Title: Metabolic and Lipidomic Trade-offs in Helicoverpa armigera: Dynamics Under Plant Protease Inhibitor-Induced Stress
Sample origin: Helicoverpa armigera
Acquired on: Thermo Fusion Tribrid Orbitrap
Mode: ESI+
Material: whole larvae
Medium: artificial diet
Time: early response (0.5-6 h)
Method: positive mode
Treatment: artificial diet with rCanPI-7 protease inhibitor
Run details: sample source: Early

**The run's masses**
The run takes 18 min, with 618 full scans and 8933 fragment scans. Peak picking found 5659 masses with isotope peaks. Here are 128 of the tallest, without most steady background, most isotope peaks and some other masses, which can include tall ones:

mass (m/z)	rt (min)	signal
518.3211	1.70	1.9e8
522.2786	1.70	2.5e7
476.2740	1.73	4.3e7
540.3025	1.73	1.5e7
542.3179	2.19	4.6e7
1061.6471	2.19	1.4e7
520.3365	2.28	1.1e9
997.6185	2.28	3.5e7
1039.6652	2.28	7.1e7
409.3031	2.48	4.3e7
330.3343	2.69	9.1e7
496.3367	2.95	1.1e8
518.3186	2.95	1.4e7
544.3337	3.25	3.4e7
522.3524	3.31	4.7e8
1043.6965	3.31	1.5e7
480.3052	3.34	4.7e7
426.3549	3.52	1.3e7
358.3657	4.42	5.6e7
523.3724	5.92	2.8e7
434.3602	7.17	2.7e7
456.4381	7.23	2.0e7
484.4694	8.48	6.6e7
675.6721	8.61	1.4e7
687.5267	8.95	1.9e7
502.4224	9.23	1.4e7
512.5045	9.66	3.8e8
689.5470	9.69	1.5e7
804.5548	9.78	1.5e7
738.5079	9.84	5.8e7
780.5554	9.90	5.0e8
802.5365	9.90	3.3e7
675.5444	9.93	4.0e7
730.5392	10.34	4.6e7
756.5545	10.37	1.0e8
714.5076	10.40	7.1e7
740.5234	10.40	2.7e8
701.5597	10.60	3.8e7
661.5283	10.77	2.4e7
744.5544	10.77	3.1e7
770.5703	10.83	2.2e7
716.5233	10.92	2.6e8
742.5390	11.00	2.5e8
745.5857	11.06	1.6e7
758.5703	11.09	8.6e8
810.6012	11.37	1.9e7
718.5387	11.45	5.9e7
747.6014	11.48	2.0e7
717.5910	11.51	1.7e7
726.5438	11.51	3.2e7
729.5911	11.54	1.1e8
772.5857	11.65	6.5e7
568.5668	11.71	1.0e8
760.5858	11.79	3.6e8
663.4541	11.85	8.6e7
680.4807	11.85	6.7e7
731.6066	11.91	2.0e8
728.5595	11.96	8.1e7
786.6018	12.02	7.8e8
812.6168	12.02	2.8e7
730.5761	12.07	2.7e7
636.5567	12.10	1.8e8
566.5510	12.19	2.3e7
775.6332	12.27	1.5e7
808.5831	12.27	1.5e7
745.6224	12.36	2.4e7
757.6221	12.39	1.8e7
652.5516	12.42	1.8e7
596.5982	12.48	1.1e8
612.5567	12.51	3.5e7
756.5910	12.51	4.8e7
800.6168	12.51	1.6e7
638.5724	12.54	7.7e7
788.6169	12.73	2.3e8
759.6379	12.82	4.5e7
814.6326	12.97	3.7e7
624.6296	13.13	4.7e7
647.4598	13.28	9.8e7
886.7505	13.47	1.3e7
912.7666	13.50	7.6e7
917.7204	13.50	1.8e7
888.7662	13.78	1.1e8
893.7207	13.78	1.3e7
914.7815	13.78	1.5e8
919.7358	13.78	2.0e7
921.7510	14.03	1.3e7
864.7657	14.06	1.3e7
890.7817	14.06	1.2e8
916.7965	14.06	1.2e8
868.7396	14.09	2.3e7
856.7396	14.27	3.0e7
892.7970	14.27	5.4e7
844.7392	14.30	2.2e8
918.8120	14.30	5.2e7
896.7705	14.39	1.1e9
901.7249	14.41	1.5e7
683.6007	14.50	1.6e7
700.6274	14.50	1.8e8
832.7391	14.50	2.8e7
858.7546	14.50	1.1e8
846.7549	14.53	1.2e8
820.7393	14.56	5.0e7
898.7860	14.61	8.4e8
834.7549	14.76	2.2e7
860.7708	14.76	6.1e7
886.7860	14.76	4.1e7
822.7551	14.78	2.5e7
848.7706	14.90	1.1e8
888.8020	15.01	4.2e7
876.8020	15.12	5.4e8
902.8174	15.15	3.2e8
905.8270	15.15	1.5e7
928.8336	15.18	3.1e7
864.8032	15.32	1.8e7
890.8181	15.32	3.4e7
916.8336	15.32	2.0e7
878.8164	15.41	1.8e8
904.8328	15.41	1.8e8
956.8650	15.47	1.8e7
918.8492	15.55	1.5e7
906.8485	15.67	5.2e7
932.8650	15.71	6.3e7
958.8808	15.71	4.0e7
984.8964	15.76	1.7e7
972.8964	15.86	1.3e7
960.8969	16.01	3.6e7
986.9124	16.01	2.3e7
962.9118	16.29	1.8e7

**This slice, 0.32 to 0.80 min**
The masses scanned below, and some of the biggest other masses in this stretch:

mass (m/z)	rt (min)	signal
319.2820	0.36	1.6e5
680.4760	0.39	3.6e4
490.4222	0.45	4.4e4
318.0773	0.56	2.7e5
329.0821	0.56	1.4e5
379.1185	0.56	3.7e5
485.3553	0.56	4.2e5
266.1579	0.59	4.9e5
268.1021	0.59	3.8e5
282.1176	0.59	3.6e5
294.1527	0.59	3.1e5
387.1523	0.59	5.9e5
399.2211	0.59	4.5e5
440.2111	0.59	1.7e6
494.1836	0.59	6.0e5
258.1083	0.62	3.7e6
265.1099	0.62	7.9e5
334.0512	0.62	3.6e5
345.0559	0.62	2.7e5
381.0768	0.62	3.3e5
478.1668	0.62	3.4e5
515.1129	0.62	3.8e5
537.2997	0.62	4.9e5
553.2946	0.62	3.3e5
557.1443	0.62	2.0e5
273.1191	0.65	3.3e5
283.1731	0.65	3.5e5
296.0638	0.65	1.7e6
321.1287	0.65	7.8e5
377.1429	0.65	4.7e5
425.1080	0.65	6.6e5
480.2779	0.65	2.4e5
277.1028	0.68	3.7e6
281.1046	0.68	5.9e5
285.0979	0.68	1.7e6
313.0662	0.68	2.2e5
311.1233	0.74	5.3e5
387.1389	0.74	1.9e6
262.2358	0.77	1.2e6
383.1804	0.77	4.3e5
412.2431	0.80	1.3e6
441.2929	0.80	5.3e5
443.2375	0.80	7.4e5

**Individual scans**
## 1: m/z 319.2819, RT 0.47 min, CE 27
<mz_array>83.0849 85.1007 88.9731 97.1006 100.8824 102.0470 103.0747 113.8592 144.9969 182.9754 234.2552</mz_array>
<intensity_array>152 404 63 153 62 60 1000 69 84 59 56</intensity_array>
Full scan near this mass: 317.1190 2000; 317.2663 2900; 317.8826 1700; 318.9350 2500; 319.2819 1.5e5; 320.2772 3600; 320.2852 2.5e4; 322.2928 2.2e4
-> C18H39O4+; most likely C18H38O4 as [M+H]+. No structure assigned. Class: Organooxygen compounds.
Peak formulas, by exact mass: 83.0849 C6H11+; 85.1007 C6H13+; 97.1006 C7H13+; 103.0747 C5H11O2+
Ranked candidates for C18H38O4 [M+H]+: 1-[2-[2-(2-methoxyethoxy)ethoxy]ethoxy]undecane, CCCCCCCCCCCOCCOCCOCCOC, p=0.11; not listed, p=0.89

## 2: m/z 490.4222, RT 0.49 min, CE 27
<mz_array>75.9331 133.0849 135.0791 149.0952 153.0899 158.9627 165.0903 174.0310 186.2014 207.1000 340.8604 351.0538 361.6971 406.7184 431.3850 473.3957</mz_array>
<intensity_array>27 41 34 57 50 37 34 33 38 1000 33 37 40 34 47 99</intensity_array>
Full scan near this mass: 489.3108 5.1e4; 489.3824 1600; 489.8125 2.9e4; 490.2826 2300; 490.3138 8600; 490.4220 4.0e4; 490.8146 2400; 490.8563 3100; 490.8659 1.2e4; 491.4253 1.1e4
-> alpha-TOCHOPHERYL ACETATE, CC(=O)Oc1c(C)c(C)c2c(c1C)CCC(C)(CCCC(C)CCCC(C)CCCC(C)C)O2 or a close isomer (C31H52O3, [M+NH4]+). Class: Prenol lipids.
Peak formulas, by exact mass: 149.0952 C10H13O+; 153.0899 C9H13O2+; 207.1000 C12H15O3+; 431.3850 C29H51O2+ loss of C2H5NO; 473.3957 C31H53O3+ loss of NH3
Ranked candidates for C31H52O3 [M+NH4]+: alpha-TOCHOPHERYL ACETATE, CC(=O)Oc1c(C)c(C)c2c(c1C)CCC(C)(CCCC(C)CCCC(C)CCCC(C)C)O2, p=0.30; CCCCCCCCCCCCCCCCC1(C)CCc2c(C)c(OC(C)=O)c(C)c(C)c2O1, p=0.05; CC(=O)Oc1c(C)c(C)c2c(c1C)CCC(C)(CCCCC(C)CCCC(C)CCC(C)C)O2, p=0.04; CCC(C)CCCC(C)CCCC(C)CCC1(C)CCc2c(C)c(OC(C)=O)c(C)c(C)c2O1, p=0.03; CCC(CCCC(C)CCCC(C)C)CCC1(C)CCc2c(C)c(OC(C)=O)c(C)c(C)c2O1, p=0.03; not listed, p=0.55

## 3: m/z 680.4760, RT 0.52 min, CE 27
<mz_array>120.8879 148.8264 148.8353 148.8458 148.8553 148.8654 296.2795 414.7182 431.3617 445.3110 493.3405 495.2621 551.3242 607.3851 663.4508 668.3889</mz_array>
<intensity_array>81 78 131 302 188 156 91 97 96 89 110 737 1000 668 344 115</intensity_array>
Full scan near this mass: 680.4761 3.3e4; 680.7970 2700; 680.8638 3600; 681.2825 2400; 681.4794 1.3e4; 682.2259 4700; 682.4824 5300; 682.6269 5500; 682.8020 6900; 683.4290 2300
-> Composition C42H67NO4P+; not identified further. This ion alone may not settle the call.
Peak formulas, by exact mass: 493.3405 C29H50O4P+; 495.2621 C30H40O4P+; 551.3242 C34H48O4P+; 607.3851 C38H56O4P+ loss of C4H11N; 663.4508 C42H64O4P+ loss of NH3

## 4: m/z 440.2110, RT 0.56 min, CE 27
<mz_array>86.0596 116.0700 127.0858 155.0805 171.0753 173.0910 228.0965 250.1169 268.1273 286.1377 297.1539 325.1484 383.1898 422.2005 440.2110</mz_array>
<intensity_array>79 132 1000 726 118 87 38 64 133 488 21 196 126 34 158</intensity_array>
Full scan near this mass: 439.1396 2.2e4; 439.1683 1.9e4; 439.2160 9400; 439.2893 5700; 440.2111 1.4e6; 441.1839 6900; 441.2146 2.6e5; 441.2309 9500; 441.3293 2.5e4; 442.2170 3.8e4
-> [M+H]+ of C19H29N5O7; probably NCC(=O)N1CCCC1C(=O)N1CC(O)CC1C(=O)NCC(=O)N1CCCC1C(=O)O or a near isomer.
Peak formulas, by exact mass: 86.0596 C4H8NO+; 116.0700 C5H10NO2+; 127.0858 C6H11N2O+; 155.0805 C7H11N2O2+; 171.0753 C7H11N2O3+; 173.0910 C7H13N2O3+; 250.1169 C12H16N3O3+; 268.1273 C12H18N3O4+; 286.1377 C12H20N3O5+; 325.1484 C14H21N4O5+; 383.1898 C17H27N4O6+ loss of C2H3NO; 440.2110 C19H30N5O7+ (precursor)

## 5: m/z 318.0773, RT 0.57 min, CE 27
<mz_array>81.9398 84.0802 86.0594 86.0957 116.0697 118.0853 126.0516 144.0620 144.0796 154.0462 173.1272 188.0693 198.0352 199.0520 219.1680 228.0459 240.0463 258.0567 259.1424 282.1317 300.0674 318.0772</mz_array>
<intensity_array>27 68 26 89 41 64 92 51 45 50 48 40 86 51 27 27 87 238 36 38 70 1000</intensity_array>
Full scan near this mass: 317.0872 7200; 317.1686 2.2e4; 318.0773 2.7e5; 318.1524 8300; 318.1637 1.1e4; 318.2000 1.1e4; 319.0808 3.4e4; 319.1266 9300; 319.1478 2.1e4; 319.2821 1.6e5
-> By mass alone: 118.0853 C5H12NO2+, 116.0697 C5H10NO2+, 86.0957 C5H12N+, 86.0594 C4H8NO+, 84.0802 C5H10N+. No formula scored well. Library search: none.

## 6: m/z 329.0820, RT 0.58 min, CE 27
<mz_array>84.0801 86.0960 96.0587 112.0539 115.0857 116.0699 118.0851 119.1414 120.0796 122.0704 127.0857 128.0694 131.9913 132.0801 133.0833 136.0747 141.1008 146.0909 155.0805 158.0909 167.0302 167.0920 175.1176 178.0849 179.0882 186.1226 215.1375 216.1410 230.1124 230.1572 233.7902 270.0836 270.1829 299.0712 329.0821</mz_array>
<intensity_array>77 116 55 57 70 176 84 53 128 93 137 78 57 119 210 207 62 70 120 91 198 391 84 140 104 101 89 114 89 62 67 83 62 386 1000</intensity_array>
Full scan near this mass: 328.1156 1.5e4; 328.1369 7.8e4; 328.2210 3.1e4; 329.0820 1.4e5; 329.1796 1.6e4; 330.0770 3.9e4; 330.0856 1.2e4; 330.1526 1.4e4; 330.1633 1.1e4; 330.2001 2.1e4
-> Mass differences fit CH2O to 299.0712. By mass alone: 132.0801 C9H10N+, 118.0851 C5H12NO2+, 116.0699 C5H10NO2+, 115.0857 C5H11N2O+, 86.0960 C5H12N+, 84.0801 C5H10N+. No formula scored well. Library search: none.

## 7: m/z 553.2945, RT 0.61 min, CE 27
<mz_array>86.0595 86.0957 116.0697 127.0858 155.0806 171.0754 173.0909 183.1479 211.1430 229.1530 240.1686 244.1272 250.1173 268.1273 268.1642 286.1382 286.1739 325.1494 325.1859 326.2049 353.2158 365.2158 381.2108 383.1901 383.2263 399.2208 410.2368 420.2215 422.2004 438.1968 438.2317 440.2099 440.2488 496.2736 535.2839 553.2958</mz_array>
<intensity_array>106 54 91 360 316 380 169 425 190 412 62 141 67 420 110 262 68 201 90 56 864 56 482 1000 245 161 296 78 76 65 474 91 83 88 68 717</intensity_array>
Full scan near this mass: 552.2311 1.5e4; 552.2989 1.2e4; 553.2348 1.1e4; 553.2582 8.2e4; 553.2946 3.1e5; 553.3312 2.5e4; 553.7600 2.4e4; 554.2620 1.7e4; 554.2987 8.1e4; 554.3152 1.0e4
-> By mass alone: 116.0697 C5H10NO2+, 86.0957 C5H12N+, 86.0595 C4H8NO+. Formula candidates: C28H45N2O7S+, score 0.20; C24H45N2O12+, score 0.20; C31H41N2O7+, score 0.17. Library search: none.

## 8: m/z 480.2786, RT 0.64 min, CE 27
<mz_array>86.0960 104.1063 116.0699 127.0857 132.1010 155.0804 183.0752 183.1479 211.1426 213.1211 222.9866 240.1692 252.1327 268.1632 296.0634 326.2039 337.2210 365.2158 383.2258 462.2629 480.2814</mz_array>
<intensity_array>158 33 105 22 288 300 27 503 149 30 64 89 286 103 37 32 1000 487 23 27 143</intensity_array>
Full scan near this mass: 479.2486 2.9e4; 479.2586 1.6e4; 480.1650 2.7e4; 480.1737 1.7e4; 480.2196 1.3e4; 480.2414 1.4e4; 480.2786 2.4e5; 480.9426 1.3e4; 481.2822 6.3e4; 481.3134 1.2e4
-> [M+H]+ of C23H37N5O6; a weak lead is CCC(C)C(NC(=O)C1CCCN1C(=O)CNC(=O)C1CCCN1)C(=O)N1CCCC1C(=O)O or something close to it. Class: Polypeptides.
Peak formulas, by exact mass: 86.0960 C5H12N+; 116.0699 C5H10NO2+; 132.1010 C6H14NO2+; 155.0804 C7H11N2O2+; 183.1479 C10H19N2O+; 211.1426 C11H19N2O2+; 240.1692 C12H22N3O2+; 252.1327 C12H18N3O3+; 268.1632 C13H22N3O3+; 337.2210 C17H29N4O3+; 365.2158 C18H29N4O4+; 480.2814 C23H38N5O6+ (precursor)

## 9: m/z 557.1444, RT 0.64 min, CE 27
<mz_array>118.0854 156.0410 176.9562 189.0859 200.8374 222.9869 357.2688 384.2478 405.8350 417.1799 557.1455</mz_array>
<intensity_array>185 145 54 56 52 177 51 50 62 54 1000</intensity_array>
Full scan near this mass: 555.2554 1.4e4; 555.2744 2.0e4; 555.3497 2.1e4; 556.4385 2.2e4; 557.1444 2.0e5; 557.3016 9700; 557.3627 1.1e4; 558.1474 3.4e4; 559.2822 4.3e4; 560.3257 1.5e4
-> Best ion formula, uncertain: C19H34KO16+. This ion alone may not settle the call.

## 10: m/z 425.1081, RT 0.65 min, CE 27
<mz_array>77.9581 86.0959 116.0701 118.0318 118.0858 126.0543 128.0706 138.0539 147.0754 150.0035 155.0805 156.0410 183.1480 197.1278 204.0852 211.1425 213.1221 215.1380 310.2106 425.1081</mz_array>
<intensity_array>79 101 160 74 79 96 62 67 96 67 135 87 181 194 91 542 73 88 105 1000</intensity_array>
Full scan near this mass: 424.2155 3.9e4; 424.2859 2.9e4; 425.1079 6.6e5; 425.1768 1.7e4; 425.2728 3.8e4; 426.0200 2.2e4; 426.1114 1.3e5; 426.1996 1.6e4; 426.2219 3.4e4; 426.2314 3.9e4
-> By mass alone: 118.0858 C5H12NO2+, 116.0701 C5H10NO2+, 86.0959 C5H12N+. Formula candidates: C13H22N4O10P+, score 0.17. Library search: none.

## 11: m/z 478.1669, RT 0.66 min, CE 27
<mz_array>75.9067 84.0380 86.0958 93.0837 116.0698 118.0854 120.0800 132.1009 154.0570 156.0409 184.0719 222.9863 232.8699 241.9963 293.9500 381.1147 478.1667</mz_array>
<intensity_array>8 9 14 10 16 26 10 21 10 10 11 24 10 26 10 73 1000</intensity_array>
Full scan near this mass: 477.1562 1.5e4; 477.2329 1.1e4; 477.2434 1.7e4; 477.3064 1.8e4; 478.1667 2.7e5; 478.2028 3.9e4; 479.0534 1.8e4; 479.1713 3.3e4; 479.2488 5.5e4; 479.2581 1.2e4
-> Elutes with scan 4, and together they fit one molecule, C19H29N5O7, as [M+H]+ there and [M+K]+ here. From this scan alone: By mass alone: 120.0800 C8H10N+, 118.0854 C5H12NO2+, 116.0698 C5H10NO2+, 86.0958 C5H12N+. Formula candidates: C18H28N3O12+, score 0.18. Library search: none.

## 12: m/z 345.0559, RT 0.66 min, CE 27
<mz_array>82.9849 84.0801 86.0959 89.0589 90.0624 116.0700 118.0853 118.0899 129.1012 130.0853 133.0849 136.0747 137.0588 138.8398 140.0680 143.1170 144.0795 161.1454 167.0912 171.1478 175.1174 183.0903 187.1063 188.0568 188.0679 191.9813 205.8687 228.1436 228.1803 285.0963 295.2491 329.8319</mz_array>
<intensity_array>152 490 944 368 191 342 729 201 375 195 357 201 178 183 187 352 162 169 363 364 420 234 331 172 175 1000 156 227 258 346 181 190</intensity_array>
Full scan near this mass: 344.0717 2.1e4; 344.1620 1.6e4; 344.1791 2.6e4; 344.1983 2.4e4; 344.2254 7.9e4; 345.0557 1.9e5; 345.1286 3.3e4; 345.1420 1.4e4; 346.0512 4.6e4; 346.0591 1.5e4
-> By mass alone: 118.0853 C5H12NO2+, 116.0700 C5H10NO2+, 89.0589 C4H9O2+, 86.0959 C5H12N+, 84.0801 C5H10N+. Formula candidates: C9H15N4NaO7P+, score 0.14. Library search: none.

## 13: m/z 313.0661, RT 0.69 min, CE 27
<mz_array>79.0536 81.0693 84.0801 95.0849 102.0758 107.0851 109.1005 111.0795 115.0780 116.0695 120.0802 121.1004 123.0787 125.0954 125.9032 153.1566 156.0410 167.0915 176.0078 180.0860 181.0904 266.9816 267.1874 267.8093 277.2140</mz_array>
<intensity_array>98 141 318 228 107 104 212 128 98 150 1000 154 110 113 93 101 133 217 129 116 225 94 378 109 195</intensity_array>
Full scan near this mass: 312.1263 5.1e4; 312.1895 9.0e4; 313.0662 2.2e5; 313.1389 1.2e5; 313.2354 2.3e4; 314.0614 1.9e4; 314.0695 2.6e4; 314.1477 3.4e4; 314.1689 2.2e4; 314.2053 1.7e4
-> By mass alone: 116.0695 C5H10NO2+, 109.1005 C8H13+, 107.0851 C8H11+, 95.0849 C7H11+, 84.0801 C5H10N+, 81.0693 C6H9+, 79.0536 C6H7+. No formula scored well. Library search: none.

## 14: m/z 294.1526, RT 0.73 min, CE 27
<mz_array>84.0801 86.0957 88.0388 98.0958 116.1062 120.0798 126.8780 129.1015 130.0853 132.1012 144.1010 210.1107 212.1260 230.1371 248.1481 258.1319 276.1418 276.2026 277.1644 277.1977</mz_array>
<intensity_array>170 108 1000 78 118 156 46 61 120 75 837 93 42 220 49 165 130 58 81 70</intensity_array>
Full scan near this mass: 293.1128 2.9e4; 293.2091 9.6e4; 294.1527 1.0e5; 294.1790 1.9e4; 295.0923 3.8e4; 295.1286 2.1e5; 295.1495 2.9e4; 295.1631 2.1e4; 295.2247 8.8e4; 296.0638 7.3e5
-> C12H24NO7+; most likely C12H23NO7 as [M+H]+. No structure assigned. Class: Carboxylic acids and derivatives.
Peak formulas, by exact mass: 84.0801 C5H10N+; 86.0957 C5H12N+; 88.0388 C3H6NO2+; 98.0958 C6H12N+; 116.1062 C6H14NO+; 120.0798 C8H10N+; 130.0853 C6H12NO2+; 132.1012 C6H14NO2+; 144.1010 C7H14NO2+; 210.1107 C11H16NO3+; 212.1260 C11H18NO3+; 230.1371 C11H20NO4+ loss of CH2O2 + H2O; 248.1481 C11H22NO5+ loss of CH2O2; 258.1319 C12H20NO5+ loss of 2 H2O; 276.1418 C12H22NO6+ loss of H2O

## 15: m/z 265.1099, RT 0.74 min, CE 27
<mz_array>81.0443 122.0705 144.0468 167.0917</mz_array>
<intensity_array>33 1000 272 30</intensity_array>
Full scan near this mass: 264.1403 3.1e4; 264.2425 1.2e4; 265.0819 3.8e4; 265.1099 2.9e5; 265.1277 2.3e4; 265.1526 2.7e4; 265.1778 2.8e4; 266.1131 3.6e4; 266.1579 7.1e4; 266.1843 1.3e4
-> Composition C12H17N4OS+; not identified further. Class: Diazines.
Peak formulas, by exact mass: 122.0705 C6H8N3+; 144.0468 C6H10NOS+

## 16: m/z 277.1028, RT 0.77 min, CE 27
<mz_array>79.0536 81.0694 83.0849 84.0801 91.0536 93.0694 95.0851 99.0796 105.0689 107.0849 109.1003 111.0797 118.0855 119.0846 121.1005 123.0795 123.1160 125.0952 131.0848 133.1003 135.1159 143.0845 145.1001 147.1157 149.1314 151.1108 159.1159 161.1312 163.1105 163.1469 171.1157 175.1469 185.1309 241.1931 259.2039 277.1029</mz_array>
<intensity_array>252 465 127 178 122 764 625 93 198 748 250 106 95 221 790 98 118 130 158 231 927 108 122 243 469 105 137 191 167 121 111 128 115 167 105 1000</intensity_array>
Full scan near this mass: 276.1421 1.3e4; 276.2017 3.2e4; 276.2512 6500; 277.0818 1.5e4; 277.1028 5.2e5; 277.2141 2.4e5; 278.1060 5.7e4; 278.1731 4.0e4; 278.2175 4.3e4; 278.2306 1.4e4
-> Best ion formula, uncertain: C10H17N2O7+. The call may need more than this one scan.
Peak formulas, by exact mass: 79.0536 C6H7+; 81.0694 C6H9+; 83.0849 C6H11+; 84.0801 C5H10N+; 91.0536 C7H7+; 93.0694 C7H9+; 95.0851 C7H11+; 99.0796 C6H11O+; 105.0689 C8H9+; 107.0849 C8H11+; 109.1003 C8H13+; 111.0797 C7H11O+; 118.0855 C5H12NO2+; 119.0846 C9H11+; 121.1005 C9H13+; 123.0795 C8H11O+; 123.1160 C9H15+; 125.0952 C8H13O+; 277.1029 C10H17N2O7+ (precursor)

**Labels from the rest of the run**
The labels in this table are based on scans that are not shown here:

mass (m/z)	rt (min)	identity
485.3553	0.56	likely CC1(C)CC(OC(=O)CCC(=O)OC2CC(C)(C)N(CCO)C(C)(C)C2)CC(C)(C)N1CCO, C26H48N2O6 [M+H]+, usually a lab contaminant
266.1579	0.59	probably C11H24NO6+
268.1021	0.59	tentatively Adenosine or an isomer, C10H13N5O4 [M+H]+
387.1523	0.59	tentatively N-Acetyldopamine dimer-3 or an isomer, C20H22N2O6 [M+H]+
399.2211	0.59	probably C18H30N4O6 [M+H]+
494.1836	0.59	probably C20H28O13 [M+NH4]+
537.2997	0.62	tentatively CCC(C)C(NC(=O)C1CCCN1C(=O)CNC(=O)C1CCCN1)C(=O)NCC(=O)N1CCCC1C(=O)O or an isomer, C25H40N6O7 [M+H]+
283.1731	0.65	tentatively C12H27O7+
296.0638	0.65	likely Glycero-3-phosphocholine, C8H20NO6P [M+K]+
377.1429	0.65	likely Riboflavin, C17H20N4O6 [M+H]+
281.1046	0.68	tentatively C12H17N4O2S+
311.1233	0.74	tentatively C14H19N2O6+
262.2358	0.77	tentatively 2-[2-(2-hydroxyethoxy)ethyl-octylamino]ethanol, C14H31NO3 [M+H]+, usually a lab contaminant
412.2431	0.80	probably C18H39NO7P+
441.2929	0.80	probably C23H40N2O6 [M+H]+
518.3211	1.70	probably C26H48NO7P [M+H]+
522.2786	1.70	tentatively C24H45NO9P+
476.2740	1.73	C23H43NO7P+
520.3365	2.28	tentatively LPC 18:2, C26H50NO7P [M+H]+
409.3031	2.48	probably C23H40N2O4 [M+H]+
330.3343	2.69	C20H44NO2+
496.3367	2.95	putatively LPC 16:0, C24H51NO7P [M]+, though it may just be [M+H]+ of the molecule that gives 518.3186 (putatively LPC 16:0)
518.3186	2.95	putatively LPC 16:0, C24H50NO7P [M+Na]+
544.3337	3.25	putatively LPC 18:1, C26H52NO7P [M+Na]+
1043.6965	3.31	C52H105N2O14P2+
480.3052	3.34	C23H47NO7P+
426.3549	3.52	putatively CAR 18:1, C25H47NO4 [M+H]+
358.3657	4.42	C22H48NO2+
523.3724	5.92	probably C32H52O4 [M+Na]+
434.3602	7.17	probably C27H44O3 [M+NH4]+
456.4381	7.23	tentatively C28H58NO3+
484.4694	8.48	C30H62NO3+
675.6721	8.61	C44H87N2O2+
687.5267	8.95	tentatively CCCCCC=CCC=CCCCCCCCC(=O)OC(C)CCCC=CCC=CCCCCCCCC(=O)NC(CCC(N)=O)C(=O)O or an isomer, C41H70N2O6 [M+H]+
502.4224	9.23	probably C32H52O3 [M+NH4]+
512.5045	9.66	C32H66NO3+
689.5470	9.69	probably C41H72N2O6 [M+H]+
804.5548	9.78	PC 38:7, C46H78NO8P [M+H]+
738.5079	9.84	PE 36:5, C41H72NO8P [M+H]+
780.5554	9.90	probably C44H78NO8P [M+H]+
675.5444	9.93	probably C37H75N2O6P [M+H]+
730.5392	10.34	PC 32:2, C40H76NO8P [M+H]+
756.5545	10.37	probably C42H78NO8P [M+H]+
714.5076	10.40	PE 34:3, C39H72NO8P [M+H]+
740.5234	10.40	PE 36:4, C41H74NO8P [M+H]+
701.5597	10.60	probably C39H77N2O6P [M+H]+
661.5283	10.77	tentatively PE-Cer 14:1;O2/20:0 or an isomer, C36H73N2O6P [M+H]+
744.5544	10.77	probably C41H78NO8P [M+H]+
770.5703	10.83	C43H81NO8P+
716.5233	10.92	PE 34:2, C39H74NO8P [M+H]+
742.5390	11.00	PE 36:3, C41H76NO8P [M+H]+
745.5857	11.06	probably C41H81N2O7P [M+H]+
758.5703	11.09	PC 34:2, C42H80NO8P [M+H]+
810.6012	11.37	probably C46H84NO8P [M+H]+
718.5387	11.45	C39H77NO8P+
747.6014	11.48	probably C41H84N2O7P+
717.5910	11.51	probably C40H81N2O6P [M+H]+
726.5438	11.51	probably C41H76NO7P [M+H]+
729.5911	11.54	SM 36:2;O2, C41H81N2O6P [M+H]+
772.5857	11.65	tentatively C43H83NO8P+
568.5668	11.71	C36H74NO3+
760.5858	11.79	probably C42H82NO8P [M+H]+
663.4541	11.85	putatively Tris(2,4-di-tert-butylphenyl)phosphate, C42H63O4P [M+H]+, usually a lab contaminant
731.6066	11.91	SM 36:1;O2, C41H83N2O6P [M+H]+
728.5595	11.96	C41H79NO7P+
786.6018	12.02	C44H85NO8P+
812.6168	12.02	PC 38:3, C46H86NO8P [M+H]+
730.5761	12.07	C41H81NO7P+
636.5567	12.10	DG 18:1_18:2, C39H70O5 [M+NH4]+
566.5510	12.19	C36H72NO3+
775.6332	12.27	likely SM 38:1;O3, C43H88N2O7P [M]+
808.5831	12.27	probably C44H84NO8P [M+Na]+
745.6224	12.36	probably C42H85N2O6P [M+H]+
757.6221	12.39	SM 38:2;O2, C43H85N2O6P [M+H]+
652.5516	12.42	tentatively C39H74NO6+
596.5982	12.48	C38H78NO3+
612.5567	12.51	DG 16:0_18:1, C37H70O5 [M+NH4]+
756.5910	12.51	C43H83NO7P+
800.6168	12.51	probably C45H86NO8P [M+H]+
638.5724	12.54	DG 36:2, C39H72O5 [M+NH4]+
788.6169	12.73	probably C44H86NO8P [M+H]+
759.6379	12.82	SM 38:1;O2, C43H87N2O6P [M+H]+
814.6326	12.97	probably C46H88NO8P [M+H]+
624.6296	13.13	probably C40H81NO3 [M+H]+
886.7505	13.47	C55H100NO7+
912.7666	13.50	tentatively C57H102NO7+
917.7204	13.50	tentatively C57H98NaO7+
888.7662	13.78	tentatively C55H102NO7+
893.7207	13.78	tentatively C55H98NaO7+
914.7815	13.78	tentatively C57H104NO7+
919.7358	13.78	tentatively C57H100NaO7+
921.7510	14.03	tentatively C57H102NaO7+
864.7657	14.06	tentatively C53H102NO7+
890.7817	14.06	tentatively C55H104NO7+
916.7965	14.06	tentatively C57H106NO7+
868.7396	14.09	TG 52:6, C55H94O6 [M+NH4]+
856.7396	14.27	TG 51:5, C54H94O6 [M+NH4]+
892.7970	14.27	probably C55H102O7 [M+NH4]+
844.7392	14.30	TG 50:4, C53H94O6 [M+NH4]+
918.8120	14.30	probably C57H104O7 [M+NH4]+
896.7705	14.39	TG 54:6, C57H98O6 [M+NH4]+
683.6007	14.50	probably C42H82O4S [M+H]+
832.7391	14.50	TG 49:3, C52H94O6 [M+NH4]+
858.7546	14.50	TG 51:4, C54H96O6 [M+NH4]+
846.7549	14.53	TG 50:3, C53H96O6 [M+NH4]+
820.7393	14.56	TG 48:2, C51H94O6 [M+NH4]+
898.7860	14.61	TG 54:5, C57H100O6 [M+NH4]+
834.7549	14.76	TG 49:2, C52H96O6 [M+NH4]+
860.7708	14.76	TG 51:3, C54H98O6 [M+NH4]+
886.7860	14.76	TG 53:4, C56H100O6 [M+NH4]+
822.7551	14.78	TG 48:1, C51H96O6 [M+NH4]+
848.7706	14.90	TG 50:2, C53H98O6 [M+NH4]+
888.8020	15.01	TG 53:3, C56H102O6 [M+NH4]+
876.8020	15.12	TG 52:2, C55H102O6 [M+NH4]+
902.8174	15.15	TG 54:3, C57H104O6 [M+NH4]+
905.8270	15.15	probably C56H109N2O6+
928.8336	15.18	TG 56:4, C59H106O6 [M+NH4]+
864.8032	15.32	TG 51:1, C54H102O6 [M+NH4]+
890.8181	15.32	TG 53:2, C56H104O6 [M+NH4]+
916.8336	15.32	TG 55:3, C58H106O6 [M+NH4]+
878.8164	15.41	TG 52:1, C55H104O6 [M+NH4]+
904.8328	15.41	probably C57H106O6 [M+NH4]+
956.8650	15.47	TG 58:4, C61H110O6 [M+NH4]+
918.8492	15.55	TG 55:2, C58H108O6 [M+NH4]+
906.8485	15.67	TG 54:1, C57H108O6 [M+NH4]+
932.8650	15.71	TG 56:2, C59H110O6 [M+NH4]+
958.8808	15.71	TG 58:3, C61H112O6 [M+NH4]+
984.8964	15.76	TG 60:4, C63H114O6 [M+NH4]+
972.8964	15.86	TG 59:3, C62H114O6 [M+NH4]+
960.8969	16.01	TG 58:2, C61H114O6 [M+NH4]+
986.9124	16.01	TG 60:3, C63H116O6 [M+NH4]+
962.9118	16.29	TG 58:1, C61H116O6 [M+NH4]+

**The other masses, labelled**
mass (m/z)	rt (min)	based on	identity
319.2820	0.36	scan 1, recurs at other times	probably C18H38O4 [M+H]+ (perhaps background, or a peak's tail)
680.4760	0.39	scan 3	probably C42H67NO4P+
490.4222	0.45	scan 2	alpha-TOCHOPHERYL ACETATE or an isomer, C31H52O3 [M+NH4]+
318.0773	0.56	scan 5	unknown
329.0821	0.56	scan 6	unknown
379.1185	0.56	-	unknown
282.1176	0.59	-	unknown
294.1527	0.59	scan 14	probably C12H23NO7 [M+H]+
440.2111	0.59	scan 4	likely NCC(=O)N1CCCC1C(=O)N1CC(O)CC1C(=O)NCC(=O)N1CCCC1C(=O)O or an isomer, C19H29N5O7 [M+H]+
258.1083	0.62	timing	probably [M+H]+ of the molecule that gives 296.0638 (likely Glycero-3-phosphocholine)
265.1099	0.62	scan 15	C12H17N4OS+
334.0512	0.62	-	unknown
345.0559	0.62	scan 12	unknown
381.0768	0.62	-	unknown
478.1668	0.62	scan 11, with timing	probably [M+K]+ of the molecule that gives 440.2111 (C19H29N5O7)
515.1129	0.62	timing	probably [M+K]+ of the molecule that gives 494.1836 (C20H28O13)
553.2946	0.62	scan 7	unknown
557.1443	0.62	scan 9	tentatively C19H34KO16+
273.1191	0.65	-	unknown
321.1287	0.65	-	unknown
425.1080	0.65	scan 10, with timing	probably [M+K]+ of the molecule that gives 387.1523 (tentatively N-Acetyldopamine dimer-3 or an isomer)
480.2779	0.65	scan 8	tentatively CCC(C)C(NC(=O)C1CCCN1C(=O)CNC(=O)C1CCCN1)C(=O)N1CCCC1C(=O)O or an isomer, C23H37N5O6 [M+H]+
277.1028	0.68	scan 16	tentatively C10H17N2O7+
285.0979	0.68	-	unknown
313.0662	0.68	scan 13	unknown
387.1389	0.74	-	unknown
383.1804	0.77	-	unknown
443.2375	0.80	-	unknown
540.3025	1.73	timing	probably [M+Na]+ of the molecule that gives 518.3211 (C26H48NO7P)
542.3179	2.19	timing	probably [M+Na]+ of the molecule that gives 520.3365 (tentatively LPC 18:2)
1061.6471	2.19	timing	probably [2M+Na]+ of the molecule that gives 520.3365 (tentatively LPC 18:2)
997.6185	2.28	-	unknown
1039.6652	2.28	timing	probably [2M+H]+ of the molecule that gives 520.3365 (tentatively LPC 18:2)
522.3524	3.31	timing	probably [M+H]+ of the molecule that gives 544.3337 (putatively LPC 18:1)
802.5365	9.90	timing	probably [M+Na]+ of the molecule that gives 780.5554 (C44H78NO8P)
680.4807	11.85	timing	probably [M+NH4]+ of the molecule that gives 663.4541 (putatively Tris(2,4-di-tert-butylphenyl)phosphate), usually a lab contaminant
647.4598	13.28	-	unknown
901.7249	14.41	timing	probably [M+Na]+ of the molecule that gives 896.7705 (TG 54:6)
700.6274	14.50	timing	probably [M+NH4]+ of the molecule that gives 683.6007 (C42H82O4S)

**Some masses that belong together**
- At 0.59 min, 2 masses probably come from one molecule, likely NCC(=O)N1CCCC1C(=O)N1CC(O)CC1C(=O)NCC(=O)N1CCCC1C(=O)O or an isomer (C19H29N5O7): 440.2111 [M+H]+ and 478.1668 [M+K]+.
- At 0.59 min, 2 masses probably come from one molecule, tentatively N-Acetyldopamine dimer-3 or an isomer (C20H22N2O6): 387.1523 [M+H]+ and 425.1080 [M+K]+.
- At 0.59 min, 2 masses probably come from one molecule, C20H28O13: 494.1836 [M+NH4]+ and 515.1129 [M+K]+.
- At 0.65 min, 2 masses probably come from one molecule, likely Glycero-3-phosphocholine (C8H20NO6P): 296.0638 [M+K]+ and 258.1083 [M+H]+.
- At 1.70 min, 2 masses probably come from one molecule, C26H48NO7P: 518.3211 [M+H]+ and 540.3025 [M+Na]+.
- At 2.28 min, 4 masses probably come from one molecule, tentatively LPC 18:2 (C26H50NO7P): 520.3365 [M+H]+, 542.3179 [M+Na]+, 1039.6652 [2M+H]+ and 1061.6471 [2M+Na]+.
- At 3.25 min, 2 masses probably come from one molecule, putatively LPC 18:1 (C26H52NO7P): 544.3337 [M+Na]+ and 522.3524 [M+H]+.
- At 9.90 min, 2 masses probably come from one molecule, C44H78NO8P: 780.5554 [M+H]+ and 802.5365 [M+Na]+.
- At 11.85 min, 2 masses probably come from one molecule, putatively Tris(2,4-di-tert-butylphenyl)phosphate (C42H63O4P), usually a lab contaminant: 663.4541 [M+H]+ and 680.4807 [M+NH4]+.
- At 14.39 min, 2 masses probably come from one molecule, TG 54:6 (C57H98O6): 896.7705 [M+NH4]+ and 901.7249 [M+Na]+.
- At 14.50 min, 2 masses probably come from one molecule, C42H82O4S: 683.6007 [M+H]+ and 700.6274 [M+NH4]+.